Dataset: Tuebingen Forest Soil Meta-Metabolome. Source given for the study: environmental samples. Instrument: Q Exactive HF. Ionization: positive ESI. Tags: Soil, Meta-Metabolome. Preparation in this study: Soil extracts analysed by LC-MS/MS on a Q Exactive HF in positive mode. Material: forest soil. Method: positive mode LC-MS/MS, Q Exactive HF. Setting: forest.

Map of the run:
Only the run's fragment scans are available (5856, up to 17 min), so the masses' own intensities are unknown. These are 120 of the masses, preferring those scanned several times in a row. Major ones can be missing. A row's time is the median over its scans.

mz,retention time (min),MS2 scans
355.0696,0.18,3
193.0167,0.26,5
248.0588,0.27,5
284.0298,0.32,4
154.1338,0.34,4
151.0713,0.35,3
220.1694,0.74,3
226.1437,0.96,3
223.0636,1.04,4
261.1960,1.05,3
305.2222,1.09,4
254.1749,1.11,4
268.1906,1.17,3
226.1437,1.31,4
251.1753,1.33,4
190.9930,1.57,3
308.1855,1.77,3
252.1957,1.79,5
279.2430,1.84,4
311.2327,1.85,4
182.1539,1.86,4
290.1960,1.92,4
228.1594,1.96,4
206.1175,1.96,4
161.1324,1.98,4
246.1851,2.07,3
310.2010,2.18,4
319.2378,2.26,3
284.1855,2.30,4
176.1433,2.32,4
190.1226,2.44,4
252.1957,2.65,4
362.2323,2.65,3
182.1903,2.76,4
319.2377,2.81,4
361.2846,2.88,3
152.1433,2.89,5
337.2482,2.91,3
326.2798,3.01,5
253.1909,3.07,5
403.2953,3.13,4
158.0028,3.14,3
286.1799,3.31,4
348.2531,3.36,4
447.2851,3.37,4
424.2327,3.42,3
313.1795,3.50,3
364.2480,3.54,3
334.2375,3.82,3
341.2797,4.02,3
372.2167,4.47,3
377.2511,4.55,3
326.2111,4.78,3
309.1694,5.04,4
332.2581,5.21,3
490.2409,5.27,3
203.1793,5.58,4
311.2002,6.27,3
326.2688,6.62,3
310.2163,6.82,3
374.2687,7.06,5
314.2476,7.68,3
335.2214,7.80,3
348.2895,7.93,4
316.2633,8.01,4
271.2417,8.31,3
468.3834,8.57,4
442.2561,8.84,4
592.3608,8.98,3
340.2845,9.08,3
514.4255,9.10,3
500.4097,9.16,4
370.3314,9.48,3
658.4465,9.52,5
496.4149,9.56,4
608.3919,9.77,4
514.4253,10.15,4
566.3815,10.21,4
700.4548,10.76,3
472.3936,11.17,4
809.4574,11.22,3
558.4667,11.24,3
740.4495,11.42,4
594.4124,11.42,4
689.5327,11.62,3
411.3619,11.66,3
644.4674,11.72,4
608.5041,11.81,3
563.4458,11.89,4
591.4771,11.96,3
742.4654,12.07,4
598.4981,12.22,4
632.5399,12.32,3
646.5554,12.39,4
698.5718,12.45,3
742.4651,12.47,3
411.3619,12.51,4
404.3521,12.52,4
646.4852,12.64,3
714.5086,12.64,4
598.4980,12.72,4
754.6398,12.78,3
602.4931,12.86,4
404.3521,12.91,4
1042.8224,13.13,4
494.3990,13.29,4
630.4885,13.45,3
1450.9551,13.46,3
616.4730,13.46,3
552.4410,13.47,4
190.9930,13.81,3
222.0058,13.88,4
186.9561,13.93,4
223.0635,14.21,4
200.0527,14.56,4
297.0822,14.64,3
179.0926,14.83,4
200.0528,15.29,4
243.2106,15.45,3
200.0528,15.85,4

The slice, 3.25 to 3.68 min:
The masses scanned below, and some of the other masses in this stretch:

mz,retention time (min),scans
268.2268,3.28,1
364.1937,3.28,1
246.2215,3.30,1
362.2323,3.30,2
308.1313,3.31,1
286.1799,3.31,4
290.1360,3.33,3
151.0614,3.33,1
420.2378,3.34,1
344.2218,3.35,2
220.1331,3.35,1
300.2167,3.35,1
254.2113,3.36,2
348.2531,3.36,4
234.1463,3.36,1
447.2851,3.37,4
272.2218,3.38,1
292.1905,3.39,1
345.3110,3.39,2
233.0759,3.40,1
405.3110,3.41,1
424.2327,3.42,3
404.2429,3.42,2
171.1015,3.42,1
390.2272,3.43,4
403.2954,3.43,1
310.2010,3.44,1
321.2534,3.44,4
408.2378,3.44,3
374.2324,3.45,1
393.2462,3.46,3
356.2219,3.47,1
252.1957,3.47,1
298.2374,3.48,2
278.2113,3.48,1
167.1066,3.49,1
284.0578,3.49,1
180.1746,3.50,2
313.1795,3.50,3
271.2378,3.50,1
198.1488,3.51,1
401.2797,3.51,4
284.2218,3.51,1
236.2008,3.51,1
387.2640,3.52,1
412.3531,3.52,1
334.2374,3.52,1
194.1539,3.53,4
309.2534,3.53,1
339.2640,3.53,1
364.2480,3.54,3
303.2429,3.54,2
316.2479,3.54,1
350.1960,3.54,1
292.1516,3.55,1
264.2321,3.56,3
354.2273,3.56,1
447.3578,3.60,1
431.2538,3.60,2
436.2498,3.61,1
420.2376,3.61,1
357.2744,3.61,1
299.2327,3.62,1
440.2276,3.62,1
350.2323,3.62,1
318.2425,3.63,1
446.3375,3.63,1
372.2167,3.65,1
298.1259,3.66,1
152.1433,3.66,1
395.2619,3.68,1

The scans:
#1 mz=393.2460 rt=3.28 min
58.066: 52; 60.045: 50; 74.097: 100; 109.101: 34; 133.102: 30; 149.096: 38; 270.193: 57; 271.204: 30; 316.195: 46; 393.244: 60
Ion formula probably C22H34NO5+. The selected precursor is its M+1 isotope peak.

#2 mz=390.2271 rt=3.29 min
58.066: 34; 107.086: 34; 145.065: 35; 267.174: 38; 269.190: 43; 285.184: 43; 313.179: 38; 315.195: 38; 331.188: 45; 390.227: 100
Losses from the precursor: C2H5NO2 to 315.195. Fragment formulas: 285.184 C19H25O2+, 269.190 C19H25O+. Ion formula probably C22H32NO5+.

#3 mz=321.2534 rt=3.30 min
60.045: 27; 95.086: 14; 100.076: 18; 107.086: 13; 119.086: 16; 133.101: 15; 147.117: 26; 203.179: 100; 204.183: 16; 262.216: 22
Peaks explained: 262.216 C17H28NO+, 203.179 C15H23+, 100.076 C5H10NO+, 60.045 C2H6NO+. Ion formula probably C19H33N2O2+.

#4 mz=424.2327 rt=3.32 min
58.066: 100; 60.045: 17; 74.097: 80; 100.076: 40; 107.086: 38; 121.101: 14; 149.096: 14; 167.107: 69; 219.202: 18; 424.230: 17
Assigned product ions: 74.097 C4H12N+, 58.066 C3H8N+. Composition C22H34NO7+; not identified further.

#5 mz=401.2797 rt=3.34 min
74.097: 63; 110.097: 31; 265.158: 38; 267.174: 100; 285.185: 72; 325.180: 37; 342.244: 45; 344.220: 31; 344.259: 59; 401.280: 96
Ion formula probably C24H37N2O3+. This scan alone may not settle the call.

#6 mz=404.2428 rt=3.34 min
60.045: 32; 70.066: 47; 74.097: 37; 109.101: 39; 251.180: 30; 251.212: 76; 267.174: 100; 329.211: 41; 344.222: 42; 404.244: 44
Peaks explained: 344.222 C21H30NO3+, 329.211 C21H29O3+, 267.174 C19H23O+, 251.180 C19H23+, 109.101 C8H13+. Composition C23H34NO5+; not identified further.

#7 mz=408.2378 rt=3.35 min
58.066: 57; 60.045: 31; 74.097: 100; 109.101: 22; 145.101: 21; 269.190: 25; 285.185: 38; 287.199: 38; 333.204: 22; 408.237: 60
Fragments: 74.097 C4H12N+, 58.066 C3H8N+. Composition C22H34NO6+; not identified further.

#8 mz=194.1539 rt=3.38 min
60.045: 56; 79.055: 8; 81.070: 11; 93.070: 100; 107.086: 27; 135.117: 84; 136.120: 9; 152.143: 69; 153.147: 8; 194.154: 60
Assigned product ions: 152.143 C10H18N+, 93.070 C7H9+, 60.045 C2H6NO+. Composition C12H20NO+; not identified further.

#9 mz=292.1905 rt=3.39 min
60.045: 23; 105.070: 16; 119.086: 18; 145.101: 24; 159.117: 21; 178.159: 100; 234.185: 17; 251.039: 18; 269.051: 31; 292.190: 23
Fragment formulas: 234.185 C15H24NO+, 178.159 C12H20N+, 119.086 C9H11+, 105.070 C8H9+, 60.045 C2H6NO+. Composition C17H26NO3+; not identified further.

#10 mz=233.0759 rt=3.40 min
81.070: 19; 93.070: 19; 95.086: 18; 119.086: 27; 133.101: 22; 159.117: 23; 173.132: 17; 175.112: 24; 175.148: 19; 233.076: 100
By mass alone: 119.086 C9H11+, 93.070 C7H9+, 81.070 C6H9+. No formula scored well. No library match.

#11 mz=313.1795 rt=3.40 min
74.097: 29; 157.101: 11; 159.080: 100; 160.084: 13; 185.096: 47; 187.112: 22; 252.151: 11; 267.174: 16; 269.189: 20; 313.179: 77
Composition C20H25O3+; not identified further. Class: Prenol lipids.

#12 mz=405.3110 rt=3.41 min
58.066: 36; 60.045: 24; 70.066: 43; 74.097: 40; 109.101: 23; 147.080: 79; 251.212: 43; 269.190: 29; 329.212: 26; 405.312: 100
Ion formula probably C24H41N2O3+.

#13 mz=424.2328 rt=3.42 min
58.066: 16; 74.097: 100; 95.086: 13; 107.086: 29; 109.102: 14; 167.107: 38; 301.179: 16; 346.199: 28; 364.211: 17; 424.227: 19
Fragment formulas: 364.211 C20H30NO5+, 167.107 C10H15O2+, 107.086 C8H11+, 74.097 C4H12N+. Composition C22H34NO7+; not identified further.

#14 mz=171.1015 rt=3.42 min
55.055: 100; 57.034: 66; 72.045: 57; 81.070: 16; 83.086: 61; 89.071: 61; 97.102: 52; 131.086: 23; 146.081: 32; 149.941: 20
Composition C9H15O3+; not identified further. Class: Lactones.

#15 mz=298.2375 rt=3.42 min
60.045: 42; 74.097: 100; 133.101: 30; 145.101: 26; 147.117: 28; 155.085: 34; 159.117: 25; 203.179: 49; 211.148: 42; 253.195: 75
Composition C17H32NO3+; not identified further.

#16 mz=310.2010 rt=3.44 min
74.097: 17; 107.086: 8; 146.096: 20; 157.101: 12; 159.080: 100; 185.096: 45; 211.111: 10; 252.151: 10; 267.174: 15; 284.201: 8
Composition C17H28NO4+; not identified further.

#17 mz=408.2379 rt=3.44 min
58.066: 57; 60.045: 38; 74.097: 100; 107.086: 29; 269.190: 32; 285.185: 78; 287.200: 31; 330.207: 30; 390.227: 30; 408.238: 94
Fragment formulas: 285.185 C19H25O2+, 74.097 C4H12N+, 60.045 C2H6NO+, 58.066 C3H8N+. Composition C22H34NO6+; not identified further.

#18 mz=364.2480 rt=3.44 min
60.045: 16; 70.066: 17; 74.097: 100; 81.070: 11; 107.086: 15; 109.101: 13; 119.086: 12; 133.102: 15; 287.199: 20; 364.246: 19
Assigned product ions: 119.086 C9H11+, 109.101 C8H13+, 107.086 C8H11+. Composition C21H34NO4+; not identified further.

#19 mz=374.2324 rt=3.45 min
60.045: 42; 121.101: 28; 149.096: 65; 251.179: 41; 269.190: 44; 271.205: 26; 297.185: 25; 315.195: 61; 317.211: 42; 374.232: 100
Fragments: 315.195 C20H27O3+, 149.096 C10H13O+. Composition C22H32NO4+; not identified further.

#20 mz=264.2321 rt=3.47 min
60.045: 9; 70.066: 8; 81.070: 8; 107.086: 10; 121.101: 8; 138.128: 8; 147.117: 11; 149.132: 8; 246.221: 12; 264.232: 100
Composition C17H30NO+; not identified further.

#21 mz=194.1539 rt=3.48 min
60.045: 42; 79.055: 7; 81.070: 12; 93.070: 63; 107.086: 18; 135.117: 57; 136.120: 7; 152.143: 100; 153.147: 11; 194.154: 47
Composition C12H20NO+; not identified further.

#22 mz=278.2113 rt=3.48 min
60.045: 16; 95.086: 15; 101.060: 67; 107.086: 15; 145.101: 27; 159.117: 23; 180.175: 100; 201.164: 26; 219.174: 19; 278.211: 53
Assigned product ions: 180.175 C12H22N+, 101.060 C5H9O2+. Ion formula probably C17H28NO2+.

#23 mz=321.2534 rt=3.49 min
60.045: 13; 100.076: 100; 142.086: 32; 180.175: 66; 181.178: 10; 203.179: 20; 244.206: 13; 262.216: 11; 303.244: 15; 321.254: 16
Peaks explained: 303.244 C19H31N2O+, 244.206 C17H26N+, 203.179 C15H23+, 180.175 C12H22N+, 142.086 C7H12NO2+, 100.076 C5H10NO+. Ion formula probably C19H33N2O2+.

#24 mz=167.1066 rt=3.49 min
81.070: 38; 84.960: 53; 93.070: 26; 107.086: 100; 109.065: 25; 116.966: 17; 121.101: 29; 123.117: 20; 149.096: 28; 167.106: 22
Composition C10H15O2+; not identified further.

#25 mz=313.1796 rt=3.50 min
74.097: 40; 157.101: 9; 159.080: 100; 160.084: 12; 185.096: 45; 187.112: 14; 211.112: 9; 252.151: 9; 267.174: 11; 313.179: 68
Composition C20H25O3+; not identified further. Class: Prenol lipids. Possibly formed in the source.

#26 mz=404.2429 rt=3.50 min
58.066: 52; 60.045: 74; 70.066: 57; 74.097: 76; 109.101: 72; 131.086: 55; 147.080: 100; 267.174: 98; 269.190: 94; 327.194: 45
Fragments: 269.190 C19H25O+, 267.174 C19H23O+, 147.080 C10H11O+, 109.101 C8H13+, 74.097 C4H12N+, 60.045 C2H6NO+. Composition C23H34NO5+; not identified further.

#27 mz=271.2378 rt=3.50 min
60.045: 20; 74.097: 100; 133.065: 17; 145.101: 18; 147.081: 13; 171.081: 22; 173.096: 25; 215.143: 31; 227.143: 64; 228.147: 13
No formula scored well. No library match.

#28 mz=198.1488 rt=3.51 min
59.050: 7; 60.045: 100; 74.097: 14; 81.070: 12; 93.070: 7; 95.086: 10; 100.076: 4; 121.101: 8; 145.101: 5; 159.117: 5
Composition C11H20NO2+; not identified further.

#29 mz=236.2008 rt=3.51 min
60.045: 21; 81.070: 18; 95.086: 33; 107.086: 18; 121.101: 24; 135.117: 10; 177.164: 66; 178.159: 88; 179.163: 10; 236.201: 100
Composition C15H26NO+; not identified further.

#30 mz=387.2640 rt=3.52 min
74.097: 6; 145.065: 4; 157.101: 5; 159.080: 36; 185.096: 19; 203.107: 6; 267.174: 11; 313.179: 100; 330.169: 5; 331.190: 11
Likely formula C23H34N2O3 ([M+H]+, ion C23H35N2O3+).

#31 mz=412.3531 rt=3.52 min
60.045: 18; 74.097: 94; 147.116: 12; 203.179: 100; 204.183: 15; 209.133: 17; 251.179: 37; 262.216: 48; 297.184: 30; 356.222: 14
By mass alone: 74.097 C4H12N+. No formula scored well. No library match.

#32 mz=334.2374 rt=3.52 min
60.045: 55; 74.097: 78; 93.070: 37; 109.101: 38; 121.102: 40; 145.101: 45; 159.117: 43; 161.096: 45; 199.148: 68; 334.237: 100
Composition C20H32NO3+; not identified further.

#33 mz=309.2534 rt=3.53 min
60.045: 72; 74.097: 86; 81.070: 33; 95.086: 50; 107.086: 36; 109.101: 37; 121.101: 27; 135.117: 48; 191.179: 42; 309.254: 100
By mass alone: 109.101 C8H13+, 107.086 C8H11+, 95.086 C7H11+, 81.070 C6H9+. No formula scored well. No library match.

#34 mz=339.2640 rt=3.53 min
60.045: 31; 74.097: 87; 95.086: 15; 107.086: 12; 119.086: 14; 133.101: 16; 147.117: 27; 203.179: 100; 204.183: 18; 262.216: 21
Assigned product ions: 262.216 C17H28NO+, 203.179 C15H23+, 74.097 C4H12N+, 60.045 C2H6NO+. Ion formula probably C19H35N2O3+.

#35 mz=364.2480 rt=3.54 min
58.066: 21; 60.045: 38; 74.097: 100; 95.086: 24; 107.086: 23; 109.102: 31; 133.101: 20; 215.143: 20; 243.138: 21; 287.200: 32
Assigned product ions: 287.200 C19H27O2+, 109.102 C8H13+, 107.086 C8H11+, 95.086 C7H11+. Composition C21H34NO4+; not identified further.

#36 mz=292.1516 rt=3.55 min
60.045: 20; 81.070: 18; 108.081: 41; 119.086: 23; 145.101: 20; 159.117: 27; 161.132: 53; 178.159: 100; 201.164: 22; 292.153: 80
By mass alone: 119.086 C9H11+, 108.081 C7H10N+. No formula scored well. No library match.

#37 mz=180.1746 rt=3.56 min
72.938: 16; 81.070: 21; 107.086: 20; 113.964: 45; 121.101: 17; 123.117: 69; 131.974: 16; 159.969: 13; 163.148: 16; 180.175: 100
Losses from the precursor: NH3 to 163.148. Peaks explained: 163.148 C12H19+, 107.086 C8H11+, 81.070 C6H9+. Ion formula probably C12H22N+.

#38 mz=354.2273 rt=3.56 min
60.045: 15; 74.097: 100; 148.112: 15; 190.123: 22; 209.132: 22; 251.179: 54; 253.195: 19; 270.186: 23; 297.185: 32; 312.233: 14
Ion formula probably C19H32NO5+.

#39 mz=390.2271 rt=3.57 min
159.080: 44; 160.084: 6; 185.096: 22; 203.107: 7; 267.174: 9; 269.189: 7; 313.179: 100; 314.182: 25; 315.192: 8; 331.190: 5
Likely formula C22H28O5 ([M+NH4]+, ion C22H32NO5+).
Structure candidates for C22H28O5 [M+NH4]+, most likely first:
0.37 CC(=O)OC(C)(C)c1ccc2c(c1)C(=O)CC1C(C)(C(=O)O)CCCC21C
0.06 C=C1C(=O)C23CCC1CC2C12CCCC(C)(COC1=O)C2CC3OC(C)=O
0.57 other

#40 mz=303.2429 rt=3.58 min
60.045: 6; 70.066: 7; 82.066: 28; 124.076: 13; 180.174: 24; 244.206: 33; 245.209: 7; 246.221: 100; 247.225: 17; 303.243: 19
Ion formula probably C19H31N2O+. This ion alone may not settle the call.

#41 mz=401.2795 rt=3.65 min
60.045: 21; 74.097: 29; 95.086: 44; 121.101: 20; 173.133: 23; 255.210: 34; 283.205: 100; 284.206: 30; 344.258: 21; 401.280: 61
Ion formula probably C24H37N2O3+. This ion alone may not settle the call.

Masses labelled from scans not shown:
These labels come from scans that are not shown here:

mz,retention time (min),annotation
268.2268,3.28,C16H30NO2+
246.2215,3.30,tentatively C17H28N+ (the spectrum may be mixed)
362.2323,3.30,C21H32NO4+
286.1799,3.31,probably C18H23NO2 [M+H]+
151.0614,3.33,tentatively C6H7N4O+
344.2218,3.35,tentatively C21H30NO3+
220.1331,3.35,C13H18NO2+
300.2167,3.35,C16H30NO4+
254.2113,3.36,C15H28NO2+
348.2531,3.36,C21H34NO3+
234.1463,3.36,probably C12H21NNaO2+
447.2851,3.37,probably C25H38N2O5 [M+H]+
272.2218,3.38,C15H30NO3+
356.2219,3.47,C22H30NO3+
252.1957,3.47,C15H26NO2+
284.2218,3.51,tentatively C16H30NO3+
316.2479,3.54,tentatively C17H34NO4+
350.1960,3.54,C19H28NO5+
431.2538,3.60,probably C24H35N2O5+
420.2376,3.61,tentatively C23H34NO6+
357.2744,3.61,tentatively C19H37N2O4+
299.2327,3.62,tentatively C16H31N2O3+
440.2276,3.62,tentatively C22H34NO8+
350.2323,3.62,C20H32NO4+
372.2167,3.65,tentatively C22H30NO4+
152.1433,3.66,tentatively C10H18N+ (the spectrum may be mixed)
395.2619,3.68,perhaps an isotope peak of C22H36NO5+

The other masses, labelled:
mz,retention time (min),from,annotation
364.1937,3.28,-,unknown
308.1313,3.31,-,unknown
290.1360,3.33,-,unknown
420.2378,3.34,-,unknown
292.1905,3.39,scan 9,C17H26NO3+
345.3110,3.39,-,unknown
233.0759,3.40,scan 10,unknown
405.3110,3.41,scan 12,tentatively C24H41N2O3+
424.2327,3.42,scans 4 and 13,C22H34NO7+
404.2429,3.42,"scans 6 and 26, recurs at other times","C23H34NO5+ (perhaps background, or a peak's tail)"
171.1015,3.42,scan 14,C9H15O3+
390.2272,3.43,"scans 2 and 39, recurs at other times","probably C22H28O5 [M+NH4]+ (perhaps background, or a peak's tail)"
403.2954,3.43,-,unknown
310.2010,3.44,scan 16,C17H28NO4+
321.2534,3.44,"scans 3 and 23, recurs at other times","tentatively C19H33N2O2+ (perhaps background, or a peak's tail)"
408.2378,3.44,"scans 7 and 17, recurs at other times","C22H34NO6+ (perhaps background, or a peak's tail)"
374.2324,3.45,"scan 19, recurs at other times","C22H32NO4+ (perhaps background, or a peak's tail)"
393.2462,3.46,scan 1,perhaps an isotope peak of C22H34NO5+
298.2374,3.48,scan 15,C17H32NO3+
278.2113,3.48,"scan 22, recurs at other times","tentatively C17H28NO2+ (perhaps background, or a peak's tail)"
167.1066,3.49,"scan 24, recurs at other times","C10H15O2+ (perhaps background, or a peak's tail)"
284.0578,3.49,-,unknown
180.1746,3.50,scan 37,tentatively C12H22N+
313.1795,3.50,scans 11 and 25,C20H25O3+
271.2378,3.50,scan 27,unknown
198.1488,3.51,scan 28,C11H20NO2+
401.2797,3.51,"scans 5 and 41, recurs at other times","tentatively C24H37N2O3+ (perhaps background, or a peak's tail)"
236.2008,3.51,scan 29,C15H26NO+
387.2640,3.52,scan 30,probably C23H34N2O3 [M+H]+
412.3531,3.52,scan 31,unknown
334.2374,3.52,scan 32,C20H32NO3+
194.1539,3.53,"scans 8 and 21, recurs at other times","C12H20NO+ (perhaps background, or a peak's tail)"
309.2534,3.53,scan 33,unknown
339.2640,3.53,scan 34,tentatively C19H35N2O3+
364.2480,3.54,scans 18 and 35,C21H34NO4+
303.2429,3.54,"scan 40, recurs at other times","tentatively C19H31N2O+ (perhaps background, or a peak's tail)"
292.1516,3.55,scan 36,unknown
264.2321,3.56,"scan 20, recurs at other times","C17H30NO+ (perhaps background, or a peak's tail)"
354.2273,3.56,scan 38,tentatively C19H32NO5+
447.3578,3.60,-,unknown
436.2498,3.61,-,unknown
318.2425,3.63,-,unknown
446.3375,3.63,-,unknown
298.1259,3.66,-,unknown